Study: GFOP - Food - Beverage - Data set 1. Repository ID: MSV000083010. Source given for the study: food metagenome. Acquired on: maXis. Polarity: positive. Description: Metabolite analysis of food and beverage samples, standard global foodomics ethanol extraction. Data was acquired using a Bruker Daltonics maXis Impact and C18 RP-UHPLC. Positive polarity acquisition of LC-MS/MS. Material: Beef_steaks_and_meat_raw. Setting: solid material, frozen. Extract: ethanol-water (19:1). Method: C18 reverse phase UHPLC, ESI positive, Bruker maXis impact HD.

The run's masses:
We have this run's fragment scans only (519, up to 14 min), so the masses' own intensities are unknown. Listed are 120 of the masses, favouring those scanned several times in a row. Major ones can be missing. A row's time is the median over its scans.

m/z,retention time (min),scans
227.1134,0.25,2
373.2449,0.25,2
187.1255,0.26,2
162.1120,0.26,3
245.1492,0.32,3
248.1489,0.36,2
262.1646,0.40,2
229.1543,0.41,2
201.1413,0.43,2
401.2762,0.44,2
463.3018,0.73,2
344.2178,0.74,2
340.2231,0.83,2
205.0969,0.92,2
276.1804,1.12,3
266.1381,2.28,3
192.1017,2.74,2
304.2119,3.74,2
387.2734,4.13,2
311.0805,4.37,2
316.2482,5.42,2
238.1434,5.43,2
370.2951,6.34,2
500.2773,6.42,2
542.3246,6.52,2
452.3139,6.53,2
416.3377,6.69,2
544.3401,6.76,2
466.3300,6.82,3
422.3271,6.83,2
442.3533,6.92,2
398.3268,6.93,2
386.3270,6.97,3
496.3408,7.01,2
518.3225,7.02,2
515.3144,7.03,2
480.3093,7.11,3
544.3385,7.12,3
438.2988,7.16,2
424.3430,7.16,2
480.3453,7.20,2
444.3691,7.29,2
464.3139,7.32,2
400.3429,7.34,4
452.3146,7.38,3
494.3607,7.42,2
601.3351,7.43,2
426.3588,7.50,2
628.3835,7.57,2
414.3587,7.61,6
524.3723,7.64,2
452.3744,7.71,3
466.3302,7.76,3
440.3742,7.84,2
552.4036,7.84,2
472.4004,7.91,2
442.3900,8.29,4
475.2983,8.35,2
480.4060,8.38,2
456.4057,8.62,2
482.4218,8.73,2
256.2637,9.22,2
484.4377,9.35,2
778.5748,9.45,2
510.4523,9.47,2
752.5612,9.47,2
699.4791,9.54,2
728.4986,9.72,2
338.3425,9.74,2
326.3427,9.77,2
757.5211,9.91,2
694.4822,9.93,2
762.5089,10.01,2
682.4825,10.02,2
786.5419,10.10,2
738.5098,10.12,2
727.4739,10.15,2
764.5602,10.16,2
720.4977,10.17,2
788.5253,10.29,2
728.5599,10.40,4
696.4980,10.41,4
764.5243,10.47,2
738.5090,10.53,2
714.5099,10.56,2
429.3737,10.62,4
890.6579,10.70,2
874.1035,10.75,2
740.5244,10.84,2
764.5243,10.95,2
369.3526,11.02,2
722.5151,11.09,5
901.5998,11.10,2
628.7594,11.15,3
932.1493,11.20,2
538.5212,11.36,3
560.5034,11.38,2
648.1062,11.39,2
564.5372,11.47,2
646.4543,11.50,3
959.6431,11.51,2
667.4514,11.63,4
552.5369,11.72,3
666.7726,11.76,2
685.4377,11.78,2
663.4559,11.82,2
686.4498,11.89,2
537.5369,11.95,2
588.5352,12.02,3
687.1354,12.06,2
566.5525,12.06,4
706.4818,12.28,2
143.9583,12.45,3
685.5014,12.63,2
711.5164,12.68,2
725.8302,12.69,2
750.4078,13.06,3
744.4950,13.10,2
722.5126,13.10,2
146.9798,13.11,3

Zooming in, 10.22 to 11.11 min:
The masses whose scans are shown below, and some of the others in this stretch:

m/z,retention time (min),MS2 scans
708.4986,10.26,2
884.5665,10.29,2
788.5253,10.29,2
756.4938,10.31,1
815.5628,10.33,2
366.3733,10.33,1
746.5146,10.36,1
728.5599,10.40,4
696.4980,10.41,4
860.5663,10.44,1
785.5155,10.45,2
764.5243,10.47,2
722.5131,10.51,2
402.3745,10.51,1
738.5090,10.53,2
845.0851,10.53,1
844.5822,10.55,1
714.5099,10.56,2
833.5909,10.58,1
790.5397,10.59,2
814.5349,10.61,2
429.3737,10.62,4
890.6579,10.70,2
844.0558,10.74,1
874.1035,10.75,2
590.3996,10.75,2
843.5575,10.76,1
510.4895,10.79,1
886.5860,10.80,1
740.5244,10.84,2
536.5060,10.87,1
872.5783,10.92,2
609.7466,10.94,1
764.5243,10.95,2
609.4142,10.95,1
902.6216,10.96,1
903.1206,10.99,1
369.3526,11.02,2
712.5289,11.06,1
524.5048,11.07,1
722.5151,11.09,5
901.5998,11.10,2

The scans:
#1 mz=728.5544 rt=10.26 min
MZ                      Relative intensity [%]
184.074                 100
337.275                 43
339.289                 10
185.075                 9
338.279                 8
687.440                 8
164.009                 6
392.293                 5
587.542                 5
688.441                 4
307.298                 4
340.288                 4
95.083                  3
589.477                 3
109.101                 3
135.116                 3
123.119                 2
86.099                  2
Ion formula C41H79NO7P+; adduct and structure open. Confidence 1.00. Class: Glycerophospholipids.
Fragment ions: 184.074 C5H15NO4P+; 339.289 C21H39O3+; 587.542 C39H71O3+

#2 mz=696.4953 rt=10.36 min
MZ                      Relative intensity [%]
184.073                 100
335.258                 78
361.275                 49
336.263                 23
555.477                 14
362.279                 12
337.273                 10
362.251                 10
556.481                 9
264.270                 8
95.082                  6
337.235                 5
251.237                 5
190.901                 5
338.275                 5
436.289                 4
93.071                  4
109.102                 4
Ion formula C39H71NO7P+; adduct and structure open. Confidence 0.94. Class: Glycerophospholipids.
Fragment ions: 93.071 C7H9+; 109.102 C8H13+; 184.073 C5H15NO4P+; 251.237 C17H31O+; 264.270 C18H34N+; 335.258 C21H35O3+; 337.235 C20H33O4+; 337.273 C21H37O3+; 361.275 C23H37O3+; 555.477 C37H63O3+; 556.481 C33H67NO3P+

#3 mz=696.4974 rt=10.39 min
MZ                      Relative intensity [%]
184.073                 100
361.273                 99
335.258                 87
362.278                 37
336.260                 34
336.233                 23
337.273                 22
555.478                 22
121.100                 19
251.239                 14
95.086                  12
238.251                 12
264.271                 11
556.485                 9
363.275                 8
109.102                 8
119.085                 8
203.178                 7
Ion formula C39H71NO7P+; adduct and structure open. Confidence 0.94. Class: Glycerophospholipids.
Fragment ions: 95.086 C7H11+; 109.102 C8H13+; 119.085 C9H11+; 184.073 C5H15NO4P+; 203.178 C15H23+; 238.251 C16H32N+; 335.258 C21H35O3+; 336.233 C23H30NO+; 337.273 C21H37O3+; 361.273 C23H37O3+; 555.478 C37H63O3+; 556.485 C33H67NO3P+

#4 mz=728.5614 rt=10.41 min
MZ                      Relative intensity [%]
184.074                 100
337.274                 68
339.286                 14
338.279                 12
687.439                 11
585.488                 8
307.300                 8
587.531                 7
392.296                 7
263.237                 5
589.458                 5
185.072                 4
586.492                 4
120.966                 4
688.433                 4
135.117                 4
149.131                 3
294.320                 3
Ion formula C41H79NO7P+; adduct and structure open. Confidence 1.00. Class: Glycerophospholipids.
Fragment ions: 184.074 C5H15NO4P+; 263.237 C18H31O+; 307.300 C21H39O+; 337.274 C21H37O3+; 392.296 C27H38NO+; 585.488 C38H65O4+; 586.492 C34H69NO4P+; 589.458 C33H66O6P+

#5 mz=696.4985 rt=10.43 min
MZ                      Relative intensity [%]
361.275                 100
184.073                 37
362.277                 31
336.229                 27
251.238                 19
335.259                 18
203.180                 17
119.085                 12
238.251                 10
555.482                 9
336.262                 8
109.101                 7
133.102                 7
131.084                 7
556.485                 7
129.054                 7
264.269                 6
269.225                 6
Ion formula C39H71NO7P+; adduct and structure open. Confidence 0.94. Class: Glycerophospholipids.
Fragment ions: 109.101 C8H13+; 119.085 C9H11+; 129.054 C6H9O3+; 131.084 C10H11+; 133.102 C10H13+; 184.073 C5H15NO4P+; 203.180 C15H23+; 238.251 C16H32N+; 251.238 C17H31O+; 264.269 C18H34N+; 269.225 C20H29+; 335.259 C21H35O3+; 361.275 C23H37O3+; 556.485 C33H67NO3P+

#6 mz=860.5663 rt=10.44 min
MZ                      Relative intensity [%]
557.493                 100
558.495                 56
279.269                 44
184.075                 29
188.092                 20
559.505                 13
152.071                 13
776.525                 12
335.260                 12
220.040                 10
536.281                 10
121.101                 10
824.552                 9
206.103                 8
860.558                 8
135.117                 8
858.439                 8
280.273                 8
Best ion formula, uncertain: C45H83NO12P+. Confidence 0.66.
Fragment ions: 121.101 C9H13+; 135.117 C10H15+; 152.071 C8H10NO2+; 184.075 C12H10NO+; 188.092 C8H14NO4+; 206.103 C8H16NO5+; 279.269 C19H35O+; 536.281 C21H47NO12P+; 557.493 C37H65O3+; 559.505 C37H67O3+; 860.558 C45H83NO12P+ (precursor)
Possible structures for C45H82NO12P [M+H]+ (probability): 20% CCC=CCC=CCC=CCCCCCCCC(=O)OC(COC=CCCCCCCCCCCCCCC)COP(=O)(O)OCCNCC1(O)OCC(O)C(O)C1O (in silico); 80% something else

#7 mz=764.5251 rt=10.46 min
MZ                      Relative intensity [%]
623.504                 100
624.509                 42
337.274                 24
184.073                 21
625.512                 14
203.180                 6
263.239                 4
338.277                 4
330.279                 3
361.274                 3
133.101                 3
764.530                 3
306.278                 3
Ion formula C43H75NO8P+; adduct and structure open. Confidence 1.00. Class: Glycerophospholipids.
Fragment ions: 184.073 C5H15NO4P+; 203.180 C15H23+; 337.274 C21H37O3+; 623.504 C41H67O4+; 764.530 C43H75NO8P+ (precursor)

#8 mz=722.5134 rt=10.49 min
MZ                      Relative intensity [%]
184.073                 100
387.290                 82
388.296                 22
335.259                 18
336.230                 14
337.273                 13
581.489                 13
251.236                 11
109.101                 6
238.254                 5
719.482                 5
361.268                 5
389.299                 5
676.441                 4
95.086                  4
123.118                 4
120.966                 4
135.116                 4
Best ion formula, uncertain: C41H73NO7P+. Confidence 0.67. Class: Glycerophospholipids.
Fragment ions: 95.086 C7H11+; 109.101 C8H13+; 184.073 C5H15NO4P+; 238.254 C16H32N+; 251.236 C17H31O+; 335.259 C21H35O3+; 337.273 C21H37O3+; 387.290 C25H39O3+

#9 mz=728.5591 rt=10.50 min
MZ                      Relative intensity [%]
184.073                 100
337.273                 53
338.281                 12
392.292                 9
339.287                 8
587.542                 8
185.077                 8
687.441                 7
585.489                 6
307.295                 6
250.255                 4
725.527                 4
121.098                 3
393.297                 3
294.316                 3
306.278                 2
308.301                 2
Ion formula C41H79NO7P+; adduct and structure open. Confidence 1.00. Class: Glycerophospholipids.
Fragment ions: 184.073 C5H15NO4P+; 337.273 C21H37O3+; 338.281 C17H41NO3P+; 339.287 C21H39O3+; 585.489 C38H65O4+; 587.542 C39H71O3+

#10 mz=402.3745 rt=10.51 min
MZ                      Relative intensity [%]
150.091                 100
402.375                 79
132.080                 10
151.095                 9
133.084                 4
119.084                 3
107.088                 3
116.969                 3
C27H48NO+; most likely C27H47NO as [M+H]+. No structure assigned. Confidence 0.78.
Fragment ions: 132.080 C9H10N+; 150.091 C9H12NO+; 402.375 C27H48NO+ (precursor)
Possible structures for C27H47NO [M+H]+ (probability): 18% N-octadecyl-3-phenylpropanamide, CCCCCCCCCCCCCCCCCCNC(=O)CCc1ccccc1; 11% CCCCCCCCCCCCCCCCCCNC(=O)c1ccc(CC)cc1 (in silico); 71% something else

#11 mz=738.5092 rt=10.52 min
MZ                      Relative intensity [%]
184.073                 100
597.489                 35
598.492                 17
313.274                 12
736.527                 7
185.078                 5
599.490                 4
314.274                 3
Ion formula C41H73NO8P+; adduct and structure open. Confidence 0.99. Class: Glycerophospholipids.
Fragment ions: 184.073 C5H15NO4P+; 313.274 C19H37O3+; 597.489 C39H65O4+

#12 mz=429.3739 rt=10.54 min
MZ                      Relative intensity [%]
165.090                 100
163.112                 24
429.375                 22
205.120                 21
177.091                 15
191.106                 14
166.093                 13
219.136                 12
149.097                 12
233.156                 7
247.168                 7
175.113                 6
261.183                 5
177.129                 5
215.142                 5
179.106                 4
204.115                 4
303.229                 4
Ion formula C29H49O2+; adduct and structure open. Confidence 0.98. Class: Prenol lipids.
Fragment ions: 149.097 C10H13O+; 163.112 C11H15O+; 165.090 C10H13O2+; 177.091 C11H13O2+; 179.106 C11H15O2+; 191.106 C12H15O2+; 205.120 C13H17O2+; 215.142 C15H19O+; 219.136 C14H19O2+; 247.168 C16H23O2+; 261.183 C17H25O2+; 429.375 C29H49O2+ (precursor)
Possible structures for C29H48O2 [M+H]+ (probability): 26% Cc1c(C)c2c(c(C)c1O)CCC(C)(C=CCC(C)CCCC(C)CCCC(C)C)O2; 74% something else

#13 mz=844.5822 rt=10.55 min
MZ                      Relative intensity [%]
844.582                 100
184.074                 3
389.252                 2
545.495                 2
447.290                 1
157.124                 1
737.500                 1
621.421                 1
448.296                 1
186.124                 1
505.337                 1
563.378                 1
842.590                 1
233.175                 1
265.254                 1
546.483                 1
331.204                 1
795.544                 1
Best ion formula, uncertain: C49H83NO8P+. This scan alone may not settle the call.

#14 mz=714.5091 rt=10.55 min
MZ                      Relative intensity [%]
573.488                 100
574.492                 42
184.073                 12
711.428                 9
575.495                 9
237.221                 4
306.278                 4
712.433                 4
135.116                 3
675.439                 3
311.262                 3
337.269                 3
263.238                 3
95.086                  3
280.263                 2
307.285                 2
Ion formula C39H73NO8P+; adduct and structure open. Confidence 1.00. Class: Glycerophospholipids.
Fragment ions: 184.073 C5H15NO4P+; 237.221 C16H29O+; 306.278 C20H36NO+; 573.488 C37H65O4+

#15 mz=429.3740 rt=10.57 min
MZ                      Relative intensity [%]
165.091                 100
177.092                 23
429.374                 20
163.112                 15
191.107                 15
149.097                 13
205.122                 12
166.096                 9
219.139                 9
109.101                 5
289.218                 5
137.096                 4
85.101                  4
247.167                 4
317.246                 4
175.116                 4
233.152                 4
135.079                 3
Ion formula C29H49O2+; adduct and structure open. Confidence 0.99. Class: Prenol lipids.
Fragment ions: 85.101 C6H13+; 109.101 C8H13+; 137.096 C9H13O+; 149.097 C10H13O+; 163.112 C11H15O+; 165.091 C10H13O2+; 177.092 C11H13O2+; 191.107 C12H15O2+; 205.122 C13H17O2+; 219.139 C14H19O2+; 289.218 C19H29O2+; 317.246 C21H33O2+; 429.374 C29H49O2+ (precursor)
Possible structures (probability): 12% Cc1c(C)c2c(c(C)c1O)C=CC(C)(CCCC(C)CCCC(C)CCCC(C)C)O2 as [M+H]+; 9% Tocopherylquinone, CC1=C(C)C(=O)C(CCC(C)(O)CCCC(C)CCCC(C)CCCC(C)C)=C(C)C1=O as [M+H-H2O]+; 4% Cc1c(C)c2c(c(C)c1O)CCC(C)(CCCC(C)CCCC(C)CCCC(C)(C)O)O2 as [M+H-H2O]+; 3% 13-hydroxy-alpha-tocopherol, Cc1c(C)c2c(c(C)c1O)CCC(C)(CCCC(C)CCCC(C)CCCC(C)CO)O2 as [M+H-H2O]+; 72% something else

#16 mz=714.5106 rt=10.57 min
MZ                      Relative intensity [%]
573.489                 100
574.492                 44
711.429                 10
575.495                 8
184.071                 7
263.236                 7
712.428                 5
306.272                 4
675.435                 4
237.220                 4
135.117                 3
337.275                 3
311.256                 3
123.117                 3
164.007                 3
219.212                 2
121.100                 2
Ion formula C39H73NO8P+; adduct and structure open. Confidence 1.00. Class: Glycerophospholipids.
Fragment ions: 263.236 C18H31O+; 573.489 C37H65O4+

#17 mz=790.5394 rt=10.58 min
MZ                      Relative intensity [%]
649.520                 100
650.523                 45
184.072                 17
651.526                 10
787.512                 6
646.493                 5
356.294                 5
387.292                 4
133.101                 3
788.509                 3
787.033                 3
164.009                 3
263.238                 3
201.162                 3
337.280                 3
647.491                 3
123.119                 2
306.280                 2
Ion formula C45H77NO8P+; adduct and structure open. Confidence 0.99. Class: Glycerophospholipids.
Fragment ions: 184.072 C5H15NO4P+; 356.294 C24H38NO+; 646.493 C39H69NO4P+; 649.520 C43H69O4+

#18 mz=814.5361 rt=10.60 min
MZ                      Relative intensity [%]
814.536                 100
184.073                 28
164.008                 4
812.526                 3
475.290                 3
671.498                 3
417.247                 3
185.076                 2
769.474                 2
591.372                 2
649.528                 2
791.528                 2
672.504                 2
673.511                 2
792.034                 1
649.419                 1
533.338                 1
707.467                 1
Best ion formula, uncertain: C45H78NNaO8P+. Confidence 0.56. Class: Glycerophospholipids.
Fragment ions: 164.008 C2H8NNaO4P+; 707.467 C40H68O8P+; 769.474 C43H71NaO8P+ loss of C2H7N; 814.536 C45H78NNaO8P+ (precursor)

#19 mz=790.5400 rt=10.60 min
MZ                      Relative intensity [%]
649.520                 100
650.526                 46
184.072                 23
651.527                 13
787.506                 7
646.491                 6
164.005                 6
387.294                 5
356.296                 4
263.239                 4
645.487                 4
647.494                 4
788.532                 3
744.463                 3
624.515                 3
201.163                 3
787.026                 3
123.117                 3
Ion formula C45H77NO8P+; adduct and structure open. Confidence 0.99. Class: Glycerophospholipids.
Fragment ions: 184.072 C5H15NO4P+; 356.296 C24H38NO+; 649.520 C43H69O4+

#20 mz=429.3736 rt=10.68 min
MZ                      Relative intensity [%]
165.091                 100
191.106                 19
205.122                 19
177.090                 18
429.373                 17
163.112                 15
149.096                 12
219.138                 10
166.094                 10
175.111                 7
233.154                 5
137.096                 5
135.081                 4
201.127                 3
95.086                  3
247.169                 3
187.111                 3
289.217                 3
Ion formula C29H49O2+; adduct and structure open. Confidence 0.99. Class: Prenol lipids.
Fragment ions: 135.081 C9H11O+; 137.096 C9H13O+; 149.096 C10H13O+; 163.112 C11H15O+; 165.091 C10H13O2+; 175.111 C12H15O+; 177.090 C11H13O2+; 191.106 C12H15O2+; 205.122 C13H17O2+; 219.138 C14H19O2+; 233.154 C15H21O2+; 429.373 C29H49O2+ (precursor)

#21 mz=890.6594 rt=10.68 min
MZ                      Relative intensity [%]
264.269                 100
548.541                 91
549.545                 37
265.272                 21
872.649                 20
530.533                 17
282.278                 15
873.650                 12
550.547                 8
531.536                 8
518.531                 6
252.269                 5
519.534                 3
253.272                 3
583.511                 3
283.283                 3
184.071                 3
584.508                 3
C48H92NO13+; most likely C48H91NO13 as [M+H]+. No structure assigned. Confidence 0.99. Class: Sphingolipids.
Fragment ions: 252.269 C17H34N+; 264.269 C18H34N+; 282.278 C18H36NO+; 518.531 C35H68NO+; 530.533 C36H68NO+; 548.541 C36H70NO2+; 872.649 C48H90NO12+ loss of H2O; 873.650 C48H91NO12+•

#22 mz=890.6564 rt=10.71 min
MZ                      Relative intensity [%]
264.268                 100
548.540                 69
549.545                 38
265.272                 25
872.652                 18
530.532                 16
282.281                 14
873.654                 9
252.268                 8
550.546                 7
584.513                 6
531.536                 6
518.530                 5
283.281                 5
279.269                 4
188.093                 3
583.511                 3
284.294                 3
C48H92NO13+; most likely C48H91NO13 as [M+H]+. No structure assigned. Confidence 0.99. Class: Sphingolipids.
Fragment ions: 252.268 C17H34N+; 264.268 C18H34N+; 282.281 C18H36NO+; 518.530 C35H68NO+; 530.532 C36H68NO+; 548.540 C36H70NO2+

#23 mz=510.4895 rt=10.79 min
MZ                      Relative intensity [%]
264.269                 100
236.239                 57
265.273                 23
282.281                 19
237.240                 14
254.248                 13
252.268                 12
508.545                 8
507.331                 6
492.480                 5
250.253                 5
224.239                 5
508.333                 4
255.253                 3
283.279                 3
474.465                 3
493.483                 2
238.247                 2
[M+H]+ of Cer 32:1;O2, C32H63NO3 (rule-based lipid annotation). Only the total of carbons and double bonds is known.
Fragment ions: 250.253 C17H32N+; 252.268 C17H34N+; 254.248 C16H32NO+; 264.269 C18H34N+; 492.480 C32H62NO2+ loss of H2O

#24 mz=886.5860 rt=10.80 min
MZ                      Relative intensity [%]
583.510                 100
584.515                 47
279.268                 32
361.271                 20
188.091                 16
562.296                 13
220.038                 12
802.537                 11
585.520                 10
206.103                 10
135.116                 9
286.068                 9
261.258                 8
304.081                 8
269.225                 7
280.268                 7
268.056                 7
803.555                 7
Tentatively CCCCCC=CCC=CCC=CCC=CCCCC(=O)OC(COC=CCCCCCCCCCCCCCC)COP(=O)(O)OCCNCC1(O)OCC(O)C(O)C1O or a related isomer (C47H84NO12P, [M+H]+). Confidence 0.67. Class: Glycerophospholipids.
Fragment ions: 135.116 C10H15+; 188.091 C8H14NO4+; 206.103 C8H16NO5+; 261.258 C19H33+; 268.056 C8H15NO7P+; 269.225 C20H29+; 279.268 C19H35O+; 286.068 C8H17NO8P+; 304.081 C15H14NO6+; 361.271 C23H37O3+; 562.296 C23H49NO12P+; 583.510 C39H67O3+; 802.537 C46H77NO8P+

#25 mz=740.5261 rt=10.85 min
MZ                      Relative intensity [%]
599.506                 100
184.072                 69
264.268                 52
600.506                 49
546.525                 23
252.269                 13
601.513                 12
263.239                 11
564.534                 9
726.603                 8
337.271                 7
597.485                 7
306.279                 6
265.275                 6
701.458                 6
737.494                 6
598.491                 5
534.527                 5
Ion formula C41H75NO8P+; adduct and structure open. Confidence 1.00. Class: Glycerophospholipids.
Fragment ions: 184.072 C5H15NO4P+; 252.269 C17H34N+; 264.268 C18H34N+; 306.279 C20H36NO+; 337.271 C21H37O3+; 534.527 C35H68NO2+; 546.525 C36H68NO2+; 564.534 C36H70NO3+; 598.491 C35H69NO4P+; 599.506 C39H67O4+

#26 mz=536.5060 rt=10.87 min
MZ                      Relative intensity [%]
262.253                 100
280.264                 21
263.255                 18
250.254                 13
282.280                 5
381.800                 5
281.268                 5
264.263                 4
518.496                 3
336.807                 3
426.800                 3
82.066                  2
A weak lead: Cer 34:2;O2, C34H65NO3, [M+H]+. Confidence 0.54.
Fragment ions: 250.254 C17H32N+; 262.253 C18H32N+; 280.264 C18H34NO+; 282.280 C18H36NO+

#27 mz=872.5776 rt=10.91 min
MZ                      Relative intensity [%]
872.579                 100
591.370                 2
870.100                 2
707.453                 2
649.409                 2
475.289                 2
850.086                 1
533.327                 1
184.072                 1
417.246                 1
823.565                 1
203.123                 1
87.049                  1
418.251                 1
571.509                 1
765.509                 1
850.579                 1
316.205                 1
Best ion formula, uncertain: C50H83NO9P+. This scan alone may not settle the call.

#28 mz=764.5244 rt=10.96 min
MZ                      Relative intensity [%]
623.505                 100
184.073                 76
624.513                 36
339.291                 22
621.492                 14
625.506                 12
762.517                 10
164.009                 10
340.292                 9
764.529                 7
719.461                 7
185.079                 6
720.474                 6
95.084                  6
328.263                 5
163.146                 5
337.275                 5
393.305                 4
Ion formula C43H75NO8P+; adduct and structure open. Confidence 0.99. Class: Glycerophospholipids.
Fragment ions: 164.009 C4H7NO4P+; 184.073 C5H15NO4P+; 185.079 C9H13O4+; 328.263 C22H34NO+; 623.505 C41H67O4+; 624.513 C37H71NO4P+; 719.461 C41H68O8P+ loss of C2H7N; 764.529 C43H75NO8P+ (precursor)

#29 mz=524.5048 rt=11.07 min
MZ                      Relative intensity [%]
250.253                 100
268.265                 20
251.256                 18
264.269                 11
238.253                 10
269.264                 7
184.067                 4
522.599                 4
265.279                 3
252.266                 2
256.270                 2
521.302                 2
C33H66NO3+; most likely C33H65NO3 as [M+H]+. No structure assigned. Confidence 0.92. Class: Sphingolipids. This scan alone may not settle the call.
Fragment ions: 238.253 C16H32N+; 250.253 C17H32N+; 264.269 C18H34N+

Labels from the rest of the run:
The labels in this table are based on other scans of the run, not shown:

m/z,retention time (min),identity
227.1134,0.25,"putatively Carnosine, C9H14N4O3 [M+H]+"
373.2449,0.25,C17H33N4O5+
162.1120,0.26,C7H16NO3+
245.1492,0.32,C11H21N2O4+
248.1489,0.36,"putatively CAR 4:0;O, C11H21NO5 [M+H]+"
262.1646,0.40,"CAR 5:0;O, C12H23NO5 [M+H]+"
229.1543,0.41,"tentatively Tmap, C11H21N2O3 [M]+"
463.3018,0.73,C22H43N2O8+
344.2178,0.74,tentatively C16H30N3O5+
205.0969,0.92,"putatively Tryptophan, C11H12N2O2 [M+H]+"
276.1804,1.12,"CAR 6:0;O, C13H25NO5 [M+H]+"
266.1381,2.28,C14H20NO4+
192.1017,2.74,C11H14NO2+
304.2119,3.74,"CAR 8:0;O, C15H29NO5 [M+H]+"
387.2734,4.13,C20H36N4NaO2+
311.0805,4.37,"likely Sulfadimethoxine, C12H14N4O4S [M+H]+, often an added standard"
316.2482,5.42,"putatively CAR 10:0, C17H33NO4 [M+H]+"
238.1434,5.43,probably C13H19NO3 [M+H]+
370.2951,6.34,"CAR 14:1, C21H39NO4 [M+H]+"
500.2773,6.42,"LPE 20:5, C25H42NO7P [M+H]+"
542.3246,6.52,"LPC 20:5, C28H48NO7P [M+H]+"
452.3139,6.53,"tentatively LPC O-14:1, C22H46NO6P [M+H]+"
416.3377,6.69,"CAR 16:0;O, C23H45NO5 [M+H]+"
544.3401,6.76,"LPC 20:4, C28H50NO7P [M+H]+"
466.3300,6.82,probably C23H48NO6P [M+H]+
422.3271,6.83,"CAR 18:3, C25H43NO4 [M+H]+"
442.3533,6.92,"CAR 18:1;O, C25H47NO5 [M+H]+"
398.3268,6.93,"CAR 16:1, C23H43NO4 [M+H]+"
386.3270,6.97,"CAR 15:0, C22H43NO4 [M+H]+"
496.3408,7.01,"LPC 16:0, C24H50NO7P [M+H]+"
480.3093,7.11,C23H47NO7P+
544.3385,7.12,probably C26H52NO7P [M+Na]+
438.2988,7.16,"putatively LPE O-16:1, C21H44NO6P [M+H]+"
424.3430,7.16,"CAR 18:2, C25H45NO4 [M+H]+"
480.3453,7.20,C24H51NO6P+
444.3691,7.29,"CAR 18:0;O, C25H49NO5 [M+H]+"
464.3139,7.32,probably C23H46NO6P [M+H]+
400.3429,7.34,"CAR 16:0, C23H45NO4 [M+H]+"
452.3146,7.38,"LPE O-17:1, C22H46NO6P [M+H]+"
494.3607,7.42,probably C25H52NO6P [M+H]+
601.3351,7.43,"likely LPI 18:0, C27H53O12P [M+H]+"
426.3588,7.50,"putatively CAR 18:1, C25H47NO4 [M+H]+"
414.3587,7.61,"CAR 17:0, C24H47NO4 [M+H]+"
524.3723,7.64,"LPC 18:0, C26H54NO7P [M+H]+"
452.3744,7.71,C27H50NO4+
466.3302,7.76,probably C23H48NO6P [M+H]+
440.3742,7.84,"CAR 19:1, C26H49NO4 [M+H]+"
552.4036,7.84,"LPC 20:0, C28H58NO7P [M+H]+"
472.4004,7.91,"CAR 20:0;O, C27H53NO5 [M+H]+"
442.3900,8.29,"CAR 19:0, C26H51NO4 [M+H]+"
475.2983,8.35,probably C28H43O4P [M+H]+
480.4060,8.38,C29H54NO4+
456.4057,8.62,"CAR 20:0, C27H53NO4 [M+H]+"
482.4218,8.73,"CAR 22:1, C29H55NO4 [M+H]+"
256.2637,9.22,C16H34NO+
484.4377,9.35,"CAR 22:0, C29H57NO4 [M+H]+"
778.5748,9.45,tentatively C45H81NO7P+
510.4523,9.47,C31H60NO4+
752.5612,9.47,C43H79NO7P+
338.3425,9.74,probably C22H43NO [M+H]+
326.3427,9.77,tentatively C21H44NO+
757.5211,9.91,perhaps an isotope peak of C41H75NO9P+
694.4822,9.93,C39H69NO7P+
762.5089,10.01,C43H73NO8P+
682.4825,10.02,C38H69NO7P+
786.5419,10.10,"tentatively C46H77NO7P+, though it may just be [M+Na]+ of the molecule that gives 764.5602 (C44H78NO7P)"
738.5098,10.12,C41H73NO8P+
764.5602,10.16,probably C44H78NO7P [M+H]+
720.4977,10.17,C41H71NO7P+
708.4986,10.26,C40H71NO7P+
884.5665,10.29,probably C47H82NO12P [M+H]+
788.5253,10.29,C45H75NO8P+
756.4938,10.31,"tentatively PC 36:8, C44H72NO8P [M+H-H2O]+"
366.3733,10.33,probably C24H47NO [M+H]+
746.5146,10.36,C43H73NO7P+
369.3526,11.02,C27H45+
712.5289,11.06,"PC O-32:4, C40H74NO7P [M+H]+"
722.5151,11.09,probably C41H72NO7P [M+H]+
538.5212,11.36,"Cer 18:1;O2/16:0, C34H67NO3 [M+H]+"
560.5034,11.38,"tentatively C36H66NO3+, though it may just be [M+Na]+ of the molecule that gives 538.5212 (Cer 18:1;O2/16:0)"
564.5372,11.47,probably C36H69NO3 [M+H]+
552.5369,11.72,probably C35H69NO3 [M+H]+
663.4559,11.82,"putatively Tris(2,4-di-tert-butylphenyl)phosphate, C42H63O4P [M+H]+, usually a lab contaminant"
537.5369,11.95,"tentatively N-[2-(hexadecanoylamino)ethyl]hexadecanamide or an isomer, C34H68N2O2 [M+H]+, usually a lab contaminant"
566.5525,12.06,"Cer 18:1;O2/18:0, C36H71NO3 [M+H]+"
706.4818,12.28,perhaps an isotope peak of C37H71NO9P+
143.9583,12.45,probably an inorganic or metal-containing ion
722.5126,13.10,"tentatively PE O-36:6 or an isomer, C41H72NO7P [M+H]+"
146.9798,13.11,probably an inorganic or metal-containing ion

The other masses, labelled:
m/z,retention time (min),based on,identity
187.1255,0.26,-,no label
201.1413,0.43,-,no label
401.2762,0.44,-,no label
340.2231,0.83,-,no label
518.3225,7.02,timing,probably [M+Na]+ of the molecule that gives 496.3408 (LPC 16:0)
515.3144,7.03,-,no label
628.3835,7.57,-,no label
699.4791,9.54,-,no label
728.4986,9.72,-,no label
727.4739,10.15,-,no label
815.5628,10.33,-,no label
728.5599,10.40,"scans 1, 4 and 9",C41H79NO7P+
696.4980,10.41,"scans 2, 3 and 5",C39H71NO7P+
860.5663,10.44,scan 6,tentatively C45H83NO12P+
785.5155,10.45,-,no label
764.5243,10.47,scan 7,C43H75NO8P+
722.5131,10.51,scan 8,tentatively C41H73NO7P+
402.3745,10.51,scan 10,probably C27H47NO [M+H]+
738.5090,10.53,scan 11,C41H73NO8P+
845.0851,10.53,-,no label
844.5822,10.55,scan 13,tentatively C49H83NO8P+
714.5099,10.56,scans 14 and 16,C39H73NO8P+
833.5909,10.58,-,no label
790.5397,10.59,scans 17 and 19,C45H77NO8P+
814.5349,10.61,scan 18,tentatively C45H78NNaO8P+
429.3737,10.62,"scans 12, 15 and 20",C29H49O2+
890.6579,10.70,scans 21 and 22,probably C48H91NO13 [M+H]+
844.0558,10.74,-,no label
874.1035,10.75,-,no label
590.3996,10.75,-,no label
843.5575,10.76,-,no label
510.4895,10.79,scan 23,"Cer 32:1;O2, C32H63NO3 [M+H]+"
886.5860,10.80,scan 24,"tentatively CCCCCC=CCC=CCC=CCC=CCCCC(=O)OC(COC=CCCCCCCCCCCCCCC)COP(=O)(O)OCCNCC1(O)OCC(O)C(O)C1O or an isomer, C47H84NO12P [M+H]+"
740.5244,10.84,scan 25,C41H75NO8P+
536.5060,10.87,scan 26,"tentatively Cer 34:2;O2, C34H65NO3 [M+H]+"
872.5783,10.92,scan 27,tentatively C50H83NO9P+
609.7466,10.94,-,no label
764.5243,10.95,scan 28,C43H75NO8P+
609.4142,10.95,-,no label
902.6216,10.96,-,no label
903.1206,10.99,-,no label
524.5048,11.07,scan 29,probably C33H65NO3 [M+H]+
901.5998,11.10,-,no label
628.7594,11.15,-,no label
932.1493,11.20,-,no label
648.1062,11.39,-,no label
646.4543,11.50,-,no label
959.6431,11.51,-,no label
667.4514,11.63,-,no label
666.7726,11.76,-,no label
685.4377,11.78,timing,"probably [M+Na]+ of the molecule that gives 663.4559 (putatively Tris(2,4-di-tert-butylphenyl)phosphate), usually a lab contaminant"
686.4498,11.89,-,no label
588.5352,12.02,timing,probably [M+Na]+ of the molecule that gives 566.5525 (Cer 18:1;O2/18:0)
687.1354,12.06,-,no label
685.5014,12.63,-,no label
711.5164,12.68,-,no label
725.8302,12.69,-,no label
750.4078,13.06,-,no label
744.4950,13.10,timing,probably [M+Na]+ of the molecule that gives 722.5126 (tentatively PE O-36:6 or an isomer)

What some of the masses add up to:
- At 7.01 min, 2 masses probably come from one molecule, LPC 16:0 (C24H50NO7P): 496.3408 [M+H]+ and 518.3225 [M+Na]+.
- At 11.82 min, 2 masses probably come from one molecule, putatively Tris(2,4-di-tert-butylphenyl)phosphate (C42H63O4P), usually a lab contaminant: 663.4559 [M+H]+ and 685.4377 [M+Na]+.
- At 12.06 min, 2 masses probably come from one molecule, Cer 18:1;O2/18:0 (C36H71NO3): 566.5525 [M+H]+ and 588.5352 [M+Na]+.
- At 13.10 min, 2 masses probably come from one molecule, tentatively PE O-36:6 or an isomer (C41H72NO7P): 722.5126 [M+H]+ and 744.4950 [M+Na]+.